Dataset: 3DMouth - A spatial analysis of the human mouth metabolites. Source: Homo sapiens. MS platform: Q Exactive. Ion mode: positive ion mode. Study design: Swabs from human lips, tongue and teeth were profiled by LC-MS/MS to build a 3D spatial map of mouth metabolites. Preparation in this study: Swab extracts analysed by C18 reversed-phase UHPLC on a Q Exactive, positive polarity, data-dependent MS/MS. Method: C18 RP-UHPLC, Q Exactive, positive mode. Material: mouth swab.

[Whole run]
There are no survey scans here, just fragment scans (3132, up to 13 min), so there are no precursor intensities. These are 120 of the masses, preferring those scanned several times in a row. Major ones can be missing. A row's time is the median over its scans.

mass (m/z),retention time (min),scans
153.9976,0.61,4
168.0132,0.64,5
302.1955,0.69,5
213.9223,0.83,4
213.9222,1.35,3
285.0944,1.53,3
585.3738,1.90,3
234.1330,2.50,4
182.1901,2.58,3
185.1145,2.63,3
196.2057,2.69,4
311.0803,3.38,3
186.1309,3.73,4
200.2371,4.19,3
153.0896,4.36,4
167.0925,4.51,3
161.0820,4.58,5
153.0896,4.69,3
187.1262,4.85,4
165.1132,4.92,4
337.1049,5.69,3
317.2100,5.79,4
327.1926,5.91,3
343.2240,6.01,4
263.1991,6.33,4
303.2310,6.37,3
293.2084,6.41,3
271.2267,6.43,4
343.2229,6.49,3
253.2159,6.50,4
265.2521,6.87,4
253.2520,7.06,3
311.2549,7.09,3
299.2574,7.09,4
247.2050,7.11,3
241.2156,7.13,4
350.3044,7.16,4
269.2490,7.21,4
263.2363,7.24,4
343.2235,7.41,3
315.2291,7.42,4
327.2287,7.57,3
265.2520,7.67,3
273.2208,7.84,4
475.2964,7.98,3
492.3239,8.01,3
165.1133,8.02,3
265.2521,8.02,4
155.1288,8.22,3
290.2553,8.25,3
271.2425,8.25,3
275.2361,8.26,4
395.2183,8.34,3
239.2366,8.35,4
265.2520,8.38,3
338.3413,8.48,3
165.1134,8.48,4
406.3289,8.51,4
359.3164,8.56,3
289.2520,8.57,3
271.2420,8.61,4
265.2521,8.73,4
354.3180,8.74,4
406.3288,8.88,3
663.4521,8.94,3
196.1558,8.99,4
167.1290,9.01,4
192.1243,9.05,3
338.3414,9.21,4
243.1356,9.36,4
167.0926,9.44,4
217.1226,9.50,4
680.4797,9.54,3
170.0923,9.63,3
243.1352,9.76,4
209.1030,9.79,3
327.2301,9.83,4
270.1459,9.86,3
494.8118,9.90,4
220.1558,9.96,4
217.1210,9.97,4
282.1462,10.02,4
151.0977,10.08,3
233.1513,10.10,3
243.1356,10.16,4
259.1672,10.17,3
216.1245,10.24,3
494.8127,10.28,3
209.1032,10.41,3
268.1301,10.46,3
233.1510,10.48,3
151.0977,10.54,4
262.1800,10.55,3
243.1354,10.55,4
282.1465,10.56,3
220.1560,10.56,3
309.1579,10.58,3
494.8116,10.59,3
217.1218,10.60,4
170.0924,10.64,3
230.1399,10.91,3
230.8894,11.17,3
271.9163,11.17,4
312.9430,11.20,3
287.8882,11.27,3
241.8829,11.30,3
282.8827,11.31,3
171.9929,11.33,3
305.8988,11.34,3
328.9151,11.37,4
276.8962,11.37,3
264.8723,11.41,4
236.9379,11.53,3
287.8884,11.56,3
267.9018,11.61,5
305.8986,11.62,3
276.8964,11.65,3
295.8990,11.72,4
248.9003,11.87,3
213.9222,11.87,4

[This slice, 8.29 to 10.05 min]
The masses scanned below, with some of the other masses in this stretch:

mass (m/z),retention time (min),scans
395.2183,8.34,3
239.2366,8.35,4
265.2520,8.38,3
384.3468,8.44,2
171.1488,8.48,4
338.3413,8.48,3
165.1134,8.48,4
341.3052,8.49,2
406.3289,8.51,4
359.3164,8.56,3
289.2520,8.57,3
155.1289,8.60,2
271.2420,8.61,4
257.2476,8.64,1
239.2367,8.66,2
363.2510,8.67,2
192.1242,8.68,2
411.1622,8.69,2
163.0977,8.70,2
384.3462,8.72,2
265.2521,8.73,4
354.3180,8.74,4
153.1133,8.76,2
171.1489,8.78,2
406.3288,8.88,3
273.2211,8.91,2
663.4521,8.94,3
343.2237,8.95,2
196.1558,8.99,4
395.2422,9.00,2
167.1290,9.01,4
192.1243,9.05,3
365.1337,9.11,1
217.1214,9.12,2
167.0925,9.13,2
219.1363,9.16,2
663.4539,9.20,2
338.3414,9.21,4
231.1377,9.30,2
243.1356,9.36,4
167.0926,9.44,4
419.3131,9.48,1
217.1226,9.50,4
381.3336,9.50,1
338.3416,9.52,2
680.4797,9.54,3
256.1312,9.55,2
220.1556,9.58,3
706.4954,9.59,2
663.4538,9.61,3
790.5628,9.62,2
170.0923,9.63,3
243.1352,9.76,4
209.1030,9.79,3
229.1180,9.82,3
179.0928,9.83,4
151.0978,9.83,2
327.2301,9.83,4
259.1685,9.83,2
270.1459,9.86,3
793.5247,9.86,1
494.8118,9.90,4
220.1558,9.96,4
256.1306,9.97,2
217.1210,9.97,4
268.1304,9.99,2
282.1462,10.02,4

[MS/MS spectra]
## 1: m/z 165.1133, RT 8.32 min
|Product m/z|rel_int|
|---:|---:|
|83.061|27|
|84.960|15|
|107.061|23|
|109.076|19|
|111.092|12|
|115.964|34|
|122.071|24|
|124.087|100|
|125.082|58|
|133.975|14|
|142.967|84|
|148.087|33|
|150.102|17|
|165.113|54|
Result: The ion is C8H13N4+. (p = 0.94).
Peak assignments:
  83.061 C4H7N2+ (C4H6N2 lost)
  107.061 C6H7N2+ (C2H6N2 lost)
  109.076 C6H9N2+ (C2H4N2 lost)
  111.092 C6H11N2+ (C2H2N2 lost)
  122.071 C6H8N3+ (C2H5N lost)
  124.087 C6H10N3+ (C2H3N lost)
  125.082 C5H9N4+ (C3H4 lost)
  148.087 C8H10N3+ (NH3 lost)
  165.113 C8H13N4+ precursor

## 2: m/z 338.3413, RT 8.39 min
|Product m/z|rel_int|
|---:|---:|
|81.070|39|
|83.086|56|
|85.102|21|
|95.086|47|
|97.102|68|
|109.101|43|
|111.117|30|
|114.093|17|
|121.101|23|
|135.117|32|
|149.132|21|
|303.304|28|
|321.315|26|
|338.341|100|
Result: The ion is C22H44NO+. (p = 1.00).
Peak assignments:
  81.070 C6H9+
  83.086 C6H11+
  85.102 C6H13+
  95.086 C7H11+
  97.102 C7H13+
  109.101 C8H13+
  111.117 C8H15+
  114.093 C6H12NO+
  121.101 C9H13+
  135.117 C10H15+
  149.132 C11H17+
  338.341 C22H44NO+ precursor

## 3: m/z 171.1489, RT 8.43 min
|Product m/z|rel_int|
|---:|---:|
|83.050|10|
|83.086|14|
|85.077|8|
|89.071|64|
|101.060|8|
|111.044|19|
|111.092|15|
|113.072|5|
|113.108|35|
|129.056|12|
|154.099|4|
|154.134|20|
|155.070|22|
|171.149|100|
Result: C9H19N2O+; most likely C9H18N2O as [M+H]+. No structure assigned. (p = 0.94).
Peak assignments:
  83.050 C5H7O+ (C4H12N2 lost)
  83.086 C6H11+ (C3H8N2O lost)
  85.077 C4H9N2+ (C5H10O lost)
  89.071 C3H9N2O+ (C6H10 lost)
  111.092 C6H11N2+ (C3H8O lost)
  113.072 C5H9N2O+ (C4H10 lost)
  113.108 C6H13N2+ (C3H6O lost)
  171.149 C9H19N2O+ precursor

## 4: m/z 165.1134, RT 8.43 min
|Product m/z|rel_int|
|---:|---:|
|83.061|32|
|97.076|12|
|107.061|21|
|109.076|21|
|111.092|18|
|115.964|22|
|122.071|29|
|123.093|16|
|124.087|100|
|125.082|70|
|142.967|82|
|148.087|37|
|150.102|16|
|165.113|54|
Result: The ion is C8H13N4+. (p = 0.94).
Peak assignments:
  83.061 C4H7N2+ (C4H6N2 lost)
  97.076 C5H9N2+ (C3H4N2 lost)
  107.061 C6H7N2+ (C2H6N2 lost)
  109.076 C6H9N2+ (C2H4N2 lost)
  111.092 C6H11N2+ (C2H2N2 lost)
  122.071 C6H8N3+ (C2H5N lost)
  123.093 C7H11N2+ (CH2N2 lost)
  124.087 C6H10N3+ (C2H3N lost)
  125.082 C5H9N4+ (C3H4 lost)
  148.087 C8H10N3+ (NH3 lost)
  165.113 C8H13N4+ precursor

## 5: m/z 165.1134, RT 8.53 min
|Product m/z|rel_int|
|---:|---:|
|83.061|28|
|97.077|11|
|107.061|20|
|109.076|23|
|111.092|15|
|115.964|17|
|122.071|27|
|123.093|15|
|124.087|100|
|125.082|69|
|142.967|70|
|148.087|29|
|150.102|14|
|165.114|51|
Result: The ion is C8H13N4+. (p = 0.94).
Peak assignments:
  83.061 C4H7N2+ (C4H6N2 lost)
  97.077 C5H9N2+ (C3H4N2 lost)
  107.061 C6H7N2+ (C2H6N2 lost)
  109.076 C6H9N2+ (C2H4N2 lost)
  111.092 C6H11N2+ (C2H2N2 lost)
  122.071 C6H8N3+ (C2H5N lost)
  123.093 C7H11N2+ (CH2N2 lost)
  124.087 C6H10N3+ (C2H3N lost)
  125.082 C5H9N4+ (C3H4 lost)
  148.087 C8H10N3+ (NH3 lost)
  165.114 C8H13N4+ precursor

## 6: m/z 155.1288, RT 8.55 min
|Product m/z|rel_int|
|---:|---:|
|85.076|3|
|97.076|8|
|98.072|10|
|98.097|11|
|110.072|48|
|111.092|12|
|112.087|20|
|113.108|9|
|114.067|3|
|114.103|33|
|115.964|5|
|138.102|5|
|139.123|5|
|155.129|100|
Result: The ion is C7H15N4+. (p = 0.99).
Peak assignments:
  85.076 C4H9N2+ (C3H6N2 lost)
  97.076 C5H9N2+ (C2H6N2 lost)
  98.072 C4H8N3+ (C3H7N lost)
  98.097 C6H12N+ (CH3N3 lost)
  110.072 C5H8N3+ (C2H7N lost)
  111.092 C6H11N2+ (CH4N2 lost)
  112.087 C5H10N3+ (C2H5N lost)
  113.108 C6H13N2+ (CH2N2 lost)
  114.103 C5H12N3+ (C2H3N lost)
  138.102 C7H12N3+ (NH3 lost)
  155.129 C7H15N4+ precursor

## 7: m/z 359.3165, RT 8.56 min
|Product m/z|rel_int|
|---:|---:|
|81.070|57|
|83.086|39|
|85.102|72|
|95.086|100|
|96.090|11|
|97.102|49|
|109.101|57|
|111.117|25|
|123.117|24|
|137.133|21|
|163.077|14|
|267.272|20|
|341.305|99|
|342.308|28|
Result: Level 3: C21H42O4 | [M+H]+ | MG 18:0 or isomer.
Peak assignments:
  81.070 C6H9+
  83.086 C6H11+
  85.102 C6H13+
  95.086 C7H11+
  97.102 C7H13+
  109.101 C8H13+
  111.117 C8H15+
  123.117 C9H15+
  137.133 C10H17+
  341.305 C21H41O3+ (H2O lost)

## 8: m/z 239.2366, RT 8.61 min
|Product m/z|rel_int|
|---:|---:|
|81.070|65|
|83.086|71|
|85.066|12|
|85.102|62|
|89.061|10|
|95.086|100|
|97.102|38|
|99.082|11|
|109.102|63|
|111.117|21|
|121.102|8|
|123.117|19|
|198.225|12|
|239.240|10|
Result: The ion is C16H31O+. (p = 1.00). Class: Fatty Acyls.
Peak assignments:
  81.070 C6H9+
  83.086 C6H11+
  85.066 C5H9O+
  85.102 C6H13+
  95.086 C7H11+
  97.102 C7H13+
  99.082 C6H11O+
  109.102 C8H13+
  111.117 C8H15+
  121.102 C9H13+
  123.117 C9H15+
  239.240 C16H31O+ precursor

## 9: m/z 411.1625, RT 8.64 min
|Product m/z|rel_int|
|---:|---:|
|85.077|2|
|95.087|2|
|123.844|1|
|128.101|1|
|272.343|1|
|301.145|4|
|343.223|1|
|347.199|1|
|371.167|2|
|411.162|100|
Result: Tentative composition C18H28NaO9+. This ion alone may not settle the call.

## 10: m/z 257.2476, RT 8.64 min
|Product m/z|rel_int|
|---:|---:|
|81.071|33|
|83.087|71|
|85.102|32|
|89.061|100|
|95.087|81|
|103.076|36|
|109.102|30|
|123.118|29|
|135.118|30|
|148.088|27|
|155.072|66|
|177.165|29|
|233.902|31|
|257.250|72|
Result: The ion is C16H33O2+. (p = 0.98). Class: Fatty Acyls.
Peak assignments:
  81.071 C6H9+
  83.087 C6H11+
  85.102 C6H13+
  95.087 C7H11+
  103.076 C5H11O2+
  109.102 C8H13+
  123.118 C9H15+
  135.118 C10H15+
  177.165 C13H21+
  257.250 C16H33O2+ precursor
Candidates for C16H32O2 [M+H]+, with the chance of each:
  Methyl pentadecanoate, CCCCCCCCCCCCCCC(=O)OC (0.17)
  Palmitic acid, CCCCCCCCCCCCCCCC(=O)O (0.04)
  not listed (0.79)

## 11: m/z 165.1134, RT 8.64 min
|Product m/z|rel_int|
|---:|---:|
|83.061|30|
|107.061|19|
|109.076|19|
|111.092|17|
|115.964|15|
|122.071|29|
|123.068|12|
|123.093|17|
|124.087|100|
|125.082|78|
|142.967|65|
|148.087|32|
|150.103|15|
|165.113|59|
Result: The ion is C8H13N4+. (p = 0.94).
Peak assignments:
  83.061 C4H7N2+ (C4H6N2 lost)
  107.061 C6H7N2+ (C2H6N2 lost)
  109.076 C6H9N2+ (C2H4N2 lost)
  111.092 C6H11N2+ (C2H2N2 lost)
  122.071 C6H8N3+ (C2H5N lost)
  123.068 C5H7N4+ (C3H6 lost)
  123.093 C7H11N2+ (CH2N2 lost)
  124.087 C6H10N3+ (C2H3N lost)
  125.082 C5H9N4+ (C3H4 lost)
  148.087 C8H10N3+ (NH3 lost)
  165.113 C8H13N4+ precursor

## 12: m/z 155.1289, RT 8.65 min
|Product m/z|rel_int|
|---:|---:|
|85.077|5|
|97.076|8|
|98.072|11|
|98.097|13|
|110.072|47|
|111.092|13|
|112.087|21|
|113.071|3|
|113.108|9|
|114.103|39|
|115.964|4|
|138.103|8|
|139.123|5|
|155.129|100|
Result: The ion is C7H15N4+. (p = 0.99).
Peak assignments:
  85.077 C4H9N2+ (C3H6N2 lost)
  97.076 C5H9N2+ (C2H6N2 lost)
  98.072 C4H8N3+ (C3H7N lost)
  98.097 C6H12N+ (CH3N3 lost)
  110.072 C5H8N3+ (C2H7N lost)
  111.092 C6H11N2+ (CH4N2 lost)
  112.087 C5H10N3+ (C2H5N lost)
  113.108 C6H13N2+ (CH2N2 lost)
  114.103 C5H12N3+ (C2H3N lost)
  138.103 C7H12N3+ (NH3 lost)
  155.129 C7H15N4+ precursor

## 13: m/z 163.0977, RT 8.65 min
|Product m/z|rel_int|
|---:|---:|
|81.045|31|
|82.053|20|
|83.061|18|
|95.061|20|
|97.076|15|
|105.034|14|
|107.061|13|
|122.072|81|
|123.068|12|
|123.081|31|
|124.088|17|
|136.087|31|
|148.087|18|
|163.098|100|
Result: The ion is C8H11N4+. (p = 1.00).
Peak assignments:
  81.045 C4H5N2+ (C4H6N2 lost)
  83.061 C4H7N2+ (C4H4N2 lost)
  95.061 C5H7N2+ (C3H4N2 lost)
  97.076 C5H9N2+ (C3H2N2 lost)
  107.061 C6H7N2+ (C2H4N2 lost)
  122.072 C6H8N3+ (C2H3N lost)
  123.068 C5H7N4+ (C3H4 lost)
  123.081 C6H9N3+•
  124.088 C6H10N3+ (C2HN lost)
  136.087 C7H10N3+ (HCN lost)
  163.098 C8H11N4+ precursor

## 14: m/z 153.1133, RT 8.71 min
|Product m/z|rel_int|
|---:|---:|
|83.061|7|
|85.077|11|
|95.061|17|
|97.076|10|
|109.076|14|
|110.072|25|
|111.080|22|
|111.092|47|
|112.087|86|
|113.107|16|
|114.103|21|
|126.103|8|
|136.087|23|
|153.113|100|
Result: The ion is C7H13N4+. (p = 1.00).
Peak assignments:
  83.061 C4H7N2+ (C3H6N2 lost)
  85.077 C4H9N2+ (C3H4N2 lost)
  95.061 C5H7N2+ (C2H6N2 lost)
  97.076 C5H9N2+ (C2H4N2 lost)
  109.076 C6H9N2+ (CH4N2 lost)
  110.072 C5H8N3+ (C2H5N lost)
  111.092 C6H11N2+ (CH2N2 lost)
  112.087 C5H10N3+ (C2H3N lost)
  113.107 C6H13N2+ (CN2 lost)
  114.103 C5H12N3+ (C2HN lost)
  126.103 C6H12N3+ (HCN lost)
  136.087 C7H10N3+ (NH3 lost)
  153.113 C7H13N4+ precursor

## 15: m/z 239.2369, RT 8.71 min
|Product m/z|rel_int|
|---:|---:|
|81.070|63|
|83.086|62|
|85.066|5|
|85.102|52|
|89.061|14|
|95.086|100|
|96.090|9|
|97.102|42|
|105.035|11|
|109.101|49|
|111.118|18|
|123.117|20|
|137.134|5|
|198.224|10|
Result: The ion is C16H31O+. (p = 1.00).
Peak assignments:
  81.070 C6H9+
  83.086 C6H11+
  85.066 C5H9O+
  85.102 C6H13+
  95.086 C7H11+
  97.102 C7H13+
  109.101 C8H13+
  111.118 C8H15+
  123.117 C9H15+

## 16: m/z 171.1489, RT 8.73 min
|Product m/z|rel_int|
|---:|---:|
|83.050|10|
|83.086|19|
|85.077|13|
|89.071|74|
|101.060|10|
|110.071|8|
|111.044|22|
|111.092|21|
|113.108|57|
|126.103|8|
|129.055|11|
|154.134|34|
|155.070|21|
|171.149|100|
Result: C9H19N2O+; most likely C9H18N2O as [M+H]+. No structure assigned. (p = 0.93).
Peak assignments:
  83.050 C5H7O+ (C4H12N2 lost)
  83.086 C6H11+ (C3H8N2O lost)
  85.077 C4H9N2+ (C5H10O lost)
  89.071 C3H9N2O+ (C6H10 lost)
  111.092 C6H11N2+ (C3H8O lost)
  113.108 C6H13N2+ (C3H6O lost)
  171.149 C9H19N2O+ precursor

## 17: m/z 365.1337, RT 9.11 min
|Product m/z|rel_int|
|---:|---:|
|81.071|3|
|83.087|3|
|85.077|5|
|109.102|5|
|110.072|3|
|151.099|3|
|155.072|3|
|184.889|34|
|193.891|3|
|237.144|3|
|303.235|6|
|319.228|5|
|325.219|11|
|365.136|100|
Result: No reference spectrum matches. No confident formula. Fragments with one fitting formula: 155.072 C8H11O3+, 109.102 C8H13+, 85.077 C4H9N2+, 83.087 C6H11+.

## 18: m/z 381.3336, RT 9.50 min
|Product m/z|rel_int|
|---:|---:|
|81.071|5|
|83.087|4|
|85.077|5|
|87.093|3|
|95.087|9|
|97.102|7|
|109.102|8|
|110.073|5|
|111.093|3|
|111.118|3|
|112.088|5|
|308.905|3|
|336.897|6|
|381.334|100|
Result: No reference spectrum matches. No confident formula. Fragments with one fitting formula: 111.118 C8H15+, 111.093 C6H11N2+, 109.102 C8H13+, 97.102 C7H13+, 87.093 C4H11N2+, 85.077 C4H9N2+, 83.087 C6H11+, 81.071 C6H9+.

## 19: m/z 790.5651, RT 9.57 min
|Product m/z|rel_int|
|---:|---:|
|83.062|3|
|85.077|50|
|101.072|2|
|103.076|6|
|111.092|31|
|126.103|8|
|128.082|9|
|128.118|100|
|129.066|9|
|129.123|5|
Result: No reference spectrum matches. No confident formula. Fragments with one fitting formula: 129.066 C5H9N2O2+, 128.118 C6H14N3+, 128.082 C5H10N3O+, 126.103 C6H12N3+, 111.092 C6H11N2+, 85.077 C4H9N2+.

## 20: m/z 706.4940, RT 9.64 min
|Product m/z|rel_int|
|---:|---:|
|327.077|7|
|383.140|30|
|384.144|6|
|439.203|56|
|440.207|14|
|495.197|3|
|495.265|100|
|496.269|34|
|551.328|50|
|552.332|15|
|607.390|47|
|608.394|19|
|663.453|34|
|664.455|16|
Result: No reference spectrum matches. Tentative formulas, best first: C46H64N3O3+, score 0.10.

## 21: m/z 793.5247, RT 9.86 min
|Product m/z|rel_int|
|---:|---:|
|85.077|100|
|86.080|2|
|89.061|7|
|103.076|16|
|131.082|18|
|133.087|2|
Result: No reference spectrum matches. No confident formula. Fragments with one fitting formula: 131.082 C5H11N2O2+, 103.076 C5H11O2+, 89.061 C4H9O2+, 85.077 C4H9N2+.

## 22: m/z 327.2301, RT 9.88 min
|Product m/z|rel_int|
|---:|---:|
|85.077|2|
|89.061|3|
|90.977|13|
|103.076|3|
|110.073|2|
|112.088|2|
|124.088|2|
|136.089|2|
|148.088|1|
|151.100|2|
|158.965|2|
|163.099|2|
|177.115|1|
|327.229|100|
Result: Tentative composition C20H32NaO2+. This ion alone may not settle the call.

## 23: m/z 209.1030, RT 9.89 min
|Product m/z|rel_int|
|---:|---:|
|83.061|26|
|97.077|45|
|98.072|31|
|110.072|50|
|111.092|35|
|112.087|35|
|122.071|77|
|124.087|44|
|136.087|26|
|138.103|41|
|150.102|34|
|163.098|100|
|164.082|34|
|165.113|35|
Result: Tentative composition C9H13N4O2+. (p = 0.78).
Peak assignments:
  83.061 C4H7N2+
  97.077 C5H9N2+
  98.072 C4H8N3+
  110.072 C5H8N3+ (C4H5NO2 lost)
  111.092 C6H11N2+ (C3H2N2O2 lost)
  112.087 C5H10N3+ (C4H3NO2 lost)
  122.071 C6H8N3+ (C3H5NO2 lost)
  124.087 C6H10N3+ (C3H3NO2 lost)
  136.087 C7H10N3+ (C2H3NO2 lost)
  138.103 C7H12N3+ (C2HNO2 lost)
  150.102 C8H12N3+ (CHNO2 lost)
  163.098 C8H11N4+ (CH2O2 lost)
  164.082 C8H10N3O+ (CH3NO lost)
  165.113 C8H13N4+ (CO2 lost)

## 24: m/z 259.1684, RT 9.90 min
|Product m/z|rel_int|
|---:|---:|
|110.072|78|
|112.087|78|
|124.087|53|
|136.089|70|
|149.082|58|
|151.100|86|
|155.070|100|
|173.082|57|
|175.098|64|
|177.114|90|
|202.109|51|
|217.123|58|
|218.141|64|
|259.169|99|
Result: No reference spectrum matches. No confident formula. Mass differences fit C3H6 to 217.123. Fragments with one fitting formula: 124.087 C6H10N3+, 112.087 C5H10N3+, 110.072 C5H8N3+.

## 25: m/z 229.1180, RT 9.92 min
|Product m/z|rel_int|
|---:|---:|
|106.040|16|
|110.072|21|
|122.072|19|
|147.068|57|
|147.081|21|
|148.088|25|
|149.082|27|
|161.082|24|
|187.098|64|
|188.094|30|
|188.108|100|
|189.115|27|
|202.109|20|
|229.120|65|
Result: Tentative composition C11H13N6+. (p = 0.57).
Peak assignments:
  106.040 C5H4N3+
  110.072 C5H8N3+
  122.072 C6H8N3+
  147.068 C7H7N4+ (C4H6N2 lost)
  147.081 C8H9N3+•
  148.088 C8H10N3+ (C3H3N3 lost)
  149.082 C7H9N4+ (C4H4N2 lost)
  161.082 C8H9N4+ (C3H4N2 lost)
  187.098 C10H11N4+ (CH2N2 lost)
  188.094 C9H10N5+ (C2H3N lost)
  189.115 C10H13N4+ (CN2 lost)
  229.120 C11H13N6+ precursor

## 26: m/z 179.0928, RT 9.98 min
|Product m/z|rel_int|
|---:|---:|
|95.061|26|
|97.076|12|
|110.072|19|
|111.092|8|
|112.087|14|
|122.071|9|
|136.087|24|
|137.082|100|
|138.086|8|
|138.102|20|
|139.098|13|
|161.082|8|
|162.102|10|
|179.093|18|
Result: C8H11N4O+; most likely C8H10N4O as [M+H]+. No structure assigned. (p = 0.83).
Peak assignments:
  95.061 C5H7N2+ (C3H4N2O lost)
  97.076 C5H9N2+ (C3H2N2O lost)
  110.072 C5H8N3+ (C3H3NO lost)
  111.092 C6H11N2+ (C2N2O lost)
  112.087 C5H10N3+ (C3HNO lost)
  122.071 C6H8N3+ (C2H3NO lost)
  136.087 C7H10N3+ (HNCO lost)
  137.082 C6H9N4+ (C2H2O lost)
  161.082 C8H9N4+ (H2O lost)
  179.093 C8H11N4O+ precursor

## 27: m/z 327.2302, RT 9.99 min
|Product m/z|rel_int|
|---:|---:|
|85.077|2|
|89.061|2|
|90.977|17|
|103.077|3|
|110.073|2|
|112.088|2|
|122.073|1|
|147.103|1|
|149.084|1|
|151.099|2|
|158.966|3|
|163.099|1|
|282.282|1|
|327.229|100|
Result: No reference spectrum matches. No confident formula. Fragments with one fitting formula: 147.103 C7H15O3+, 103.077 C5H11O2+.

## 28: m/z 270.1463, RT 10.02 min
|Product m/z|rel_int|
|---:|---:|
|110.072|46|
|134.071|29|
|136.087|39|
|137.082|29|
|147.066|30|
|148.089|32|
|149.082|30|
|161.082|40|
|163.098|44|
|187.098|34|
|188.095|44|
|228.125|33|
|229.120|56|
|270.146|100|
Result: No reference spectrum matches. No confident formula. Fragments with one fitting formula: 136.087 C7H10N3+, 134.071 C7H8N3+, 110.072 C5H8N3+.

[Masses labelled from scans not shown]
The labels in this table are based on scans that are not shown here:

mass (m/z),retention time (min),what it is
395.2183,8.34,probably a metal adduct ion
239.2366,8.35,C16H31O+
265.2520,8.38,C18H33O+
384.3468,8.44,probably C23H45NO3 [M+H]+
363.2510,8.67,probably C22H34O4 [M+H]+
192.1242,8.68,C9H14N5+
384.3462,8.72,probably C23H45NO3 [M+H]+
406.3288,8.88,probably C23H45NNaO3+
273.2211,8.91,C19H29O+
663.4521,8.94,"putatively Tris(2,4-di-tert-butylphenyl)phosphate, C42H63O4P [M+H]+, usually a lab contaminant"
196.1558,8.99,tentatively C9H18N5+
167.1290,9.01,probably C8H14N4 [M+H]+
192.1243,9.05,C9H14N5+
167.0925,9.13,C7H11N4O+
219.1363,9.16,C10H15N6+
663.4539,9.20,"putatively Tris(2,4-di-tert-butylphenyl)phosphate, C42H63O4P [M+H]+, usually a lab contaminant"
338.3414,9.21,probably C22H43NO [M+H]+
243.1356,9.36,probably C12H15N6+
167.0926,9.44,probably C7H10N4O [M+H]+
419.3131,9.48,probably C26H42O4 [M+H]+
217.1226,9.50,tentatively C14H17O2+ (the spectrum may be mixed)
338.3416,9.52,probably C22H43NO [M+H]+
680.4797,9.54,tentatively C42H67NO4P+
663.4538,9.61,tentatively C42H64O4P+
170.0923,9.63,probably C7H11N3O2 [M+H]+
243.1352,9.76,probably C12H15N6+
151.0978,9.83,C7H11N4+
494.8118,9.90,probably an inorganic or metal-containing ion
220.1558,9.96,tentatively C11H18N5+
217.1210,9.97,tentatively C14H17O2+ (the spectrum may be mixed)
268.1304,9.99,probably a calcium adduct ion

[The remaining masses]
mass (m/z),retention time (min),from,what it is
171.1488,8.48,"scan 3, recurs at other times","probably C9H18N2O [M+H]+ (perhaps background, or a peak's tail)"
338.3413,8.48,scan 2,C22H44NO+
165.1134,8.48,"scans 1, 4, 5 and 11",C8H13N4+
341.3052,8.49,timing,probably [M+H-H2O]+ of the molecule that gives 359.3164 (tentatively MG 18:0 or an isomer)
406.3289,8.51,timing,probably [M+Na]+ of the molecule that gives 384.3468 (C23H45NO3)
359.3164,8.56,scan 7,"tentatively MG 18:0 or an isomer, C21H42O4 [M+H]+"
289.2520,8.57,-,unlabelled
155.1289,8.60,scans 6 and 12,C7H15N4+
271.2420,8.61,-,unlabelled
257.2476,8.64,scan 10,C16H33O2+
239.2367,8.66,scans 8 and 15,C16H31O+
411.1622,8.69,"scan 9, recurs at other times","tentatively C18H28NaO9+ (perhaps background, or a peak's tail)"
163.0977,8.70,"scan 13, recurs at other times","C8H11N4+ (perhaps background, or a peak's tail)"
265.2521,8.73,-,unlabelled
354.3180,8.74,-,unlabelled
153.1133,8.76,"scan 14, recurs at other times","C7H13N4+ (perhaps background, or a peak's tail)"
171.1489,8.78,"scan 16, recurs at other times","probably C9H18N2O [M+H]+ (perhaps background, or a peak's tail)"
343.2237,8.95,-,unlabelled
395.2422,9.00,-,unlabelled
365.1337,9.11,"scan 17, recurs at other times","unlabelled (perhaps background, or a peak's tail)"
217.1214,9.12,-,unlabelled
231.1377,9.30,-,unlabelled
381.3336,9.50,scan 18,unlabelled
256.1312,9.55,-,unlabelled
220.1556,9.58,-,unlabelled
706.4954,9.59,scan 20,unlabelled
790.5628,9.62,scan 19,unlabelled
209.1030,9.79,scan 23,tentatively C9H13N4O2+
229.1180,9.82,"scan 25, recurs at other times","tentatively C11H13N6+ (perhaps background, or a peak's tail)"
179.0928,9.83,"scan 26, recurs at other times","probably C8H10N4O [M+H]+ (perhaps background, or a peak's tail)"
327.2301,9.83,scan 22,tentatively C20H32NaO2+
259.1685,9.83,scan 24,unlabelled
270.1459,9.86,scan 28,unlabelled
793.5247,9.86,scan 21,unlabelled
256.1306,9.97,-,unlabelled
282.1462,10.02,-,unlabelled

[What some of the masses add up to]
- At 8.44 min, 2 masses probably come from one molecule, C23H45NO3: 384.3468 [M+H]+ and 406.3289 [M+Na]+.
- At 8.56 min, 2 masses probably come from one molecule, tentatively MG 18:0 or an isomer (C21H42O4): 359.3164 [M+H]+ and 341.3052 [M+H-H2O]+.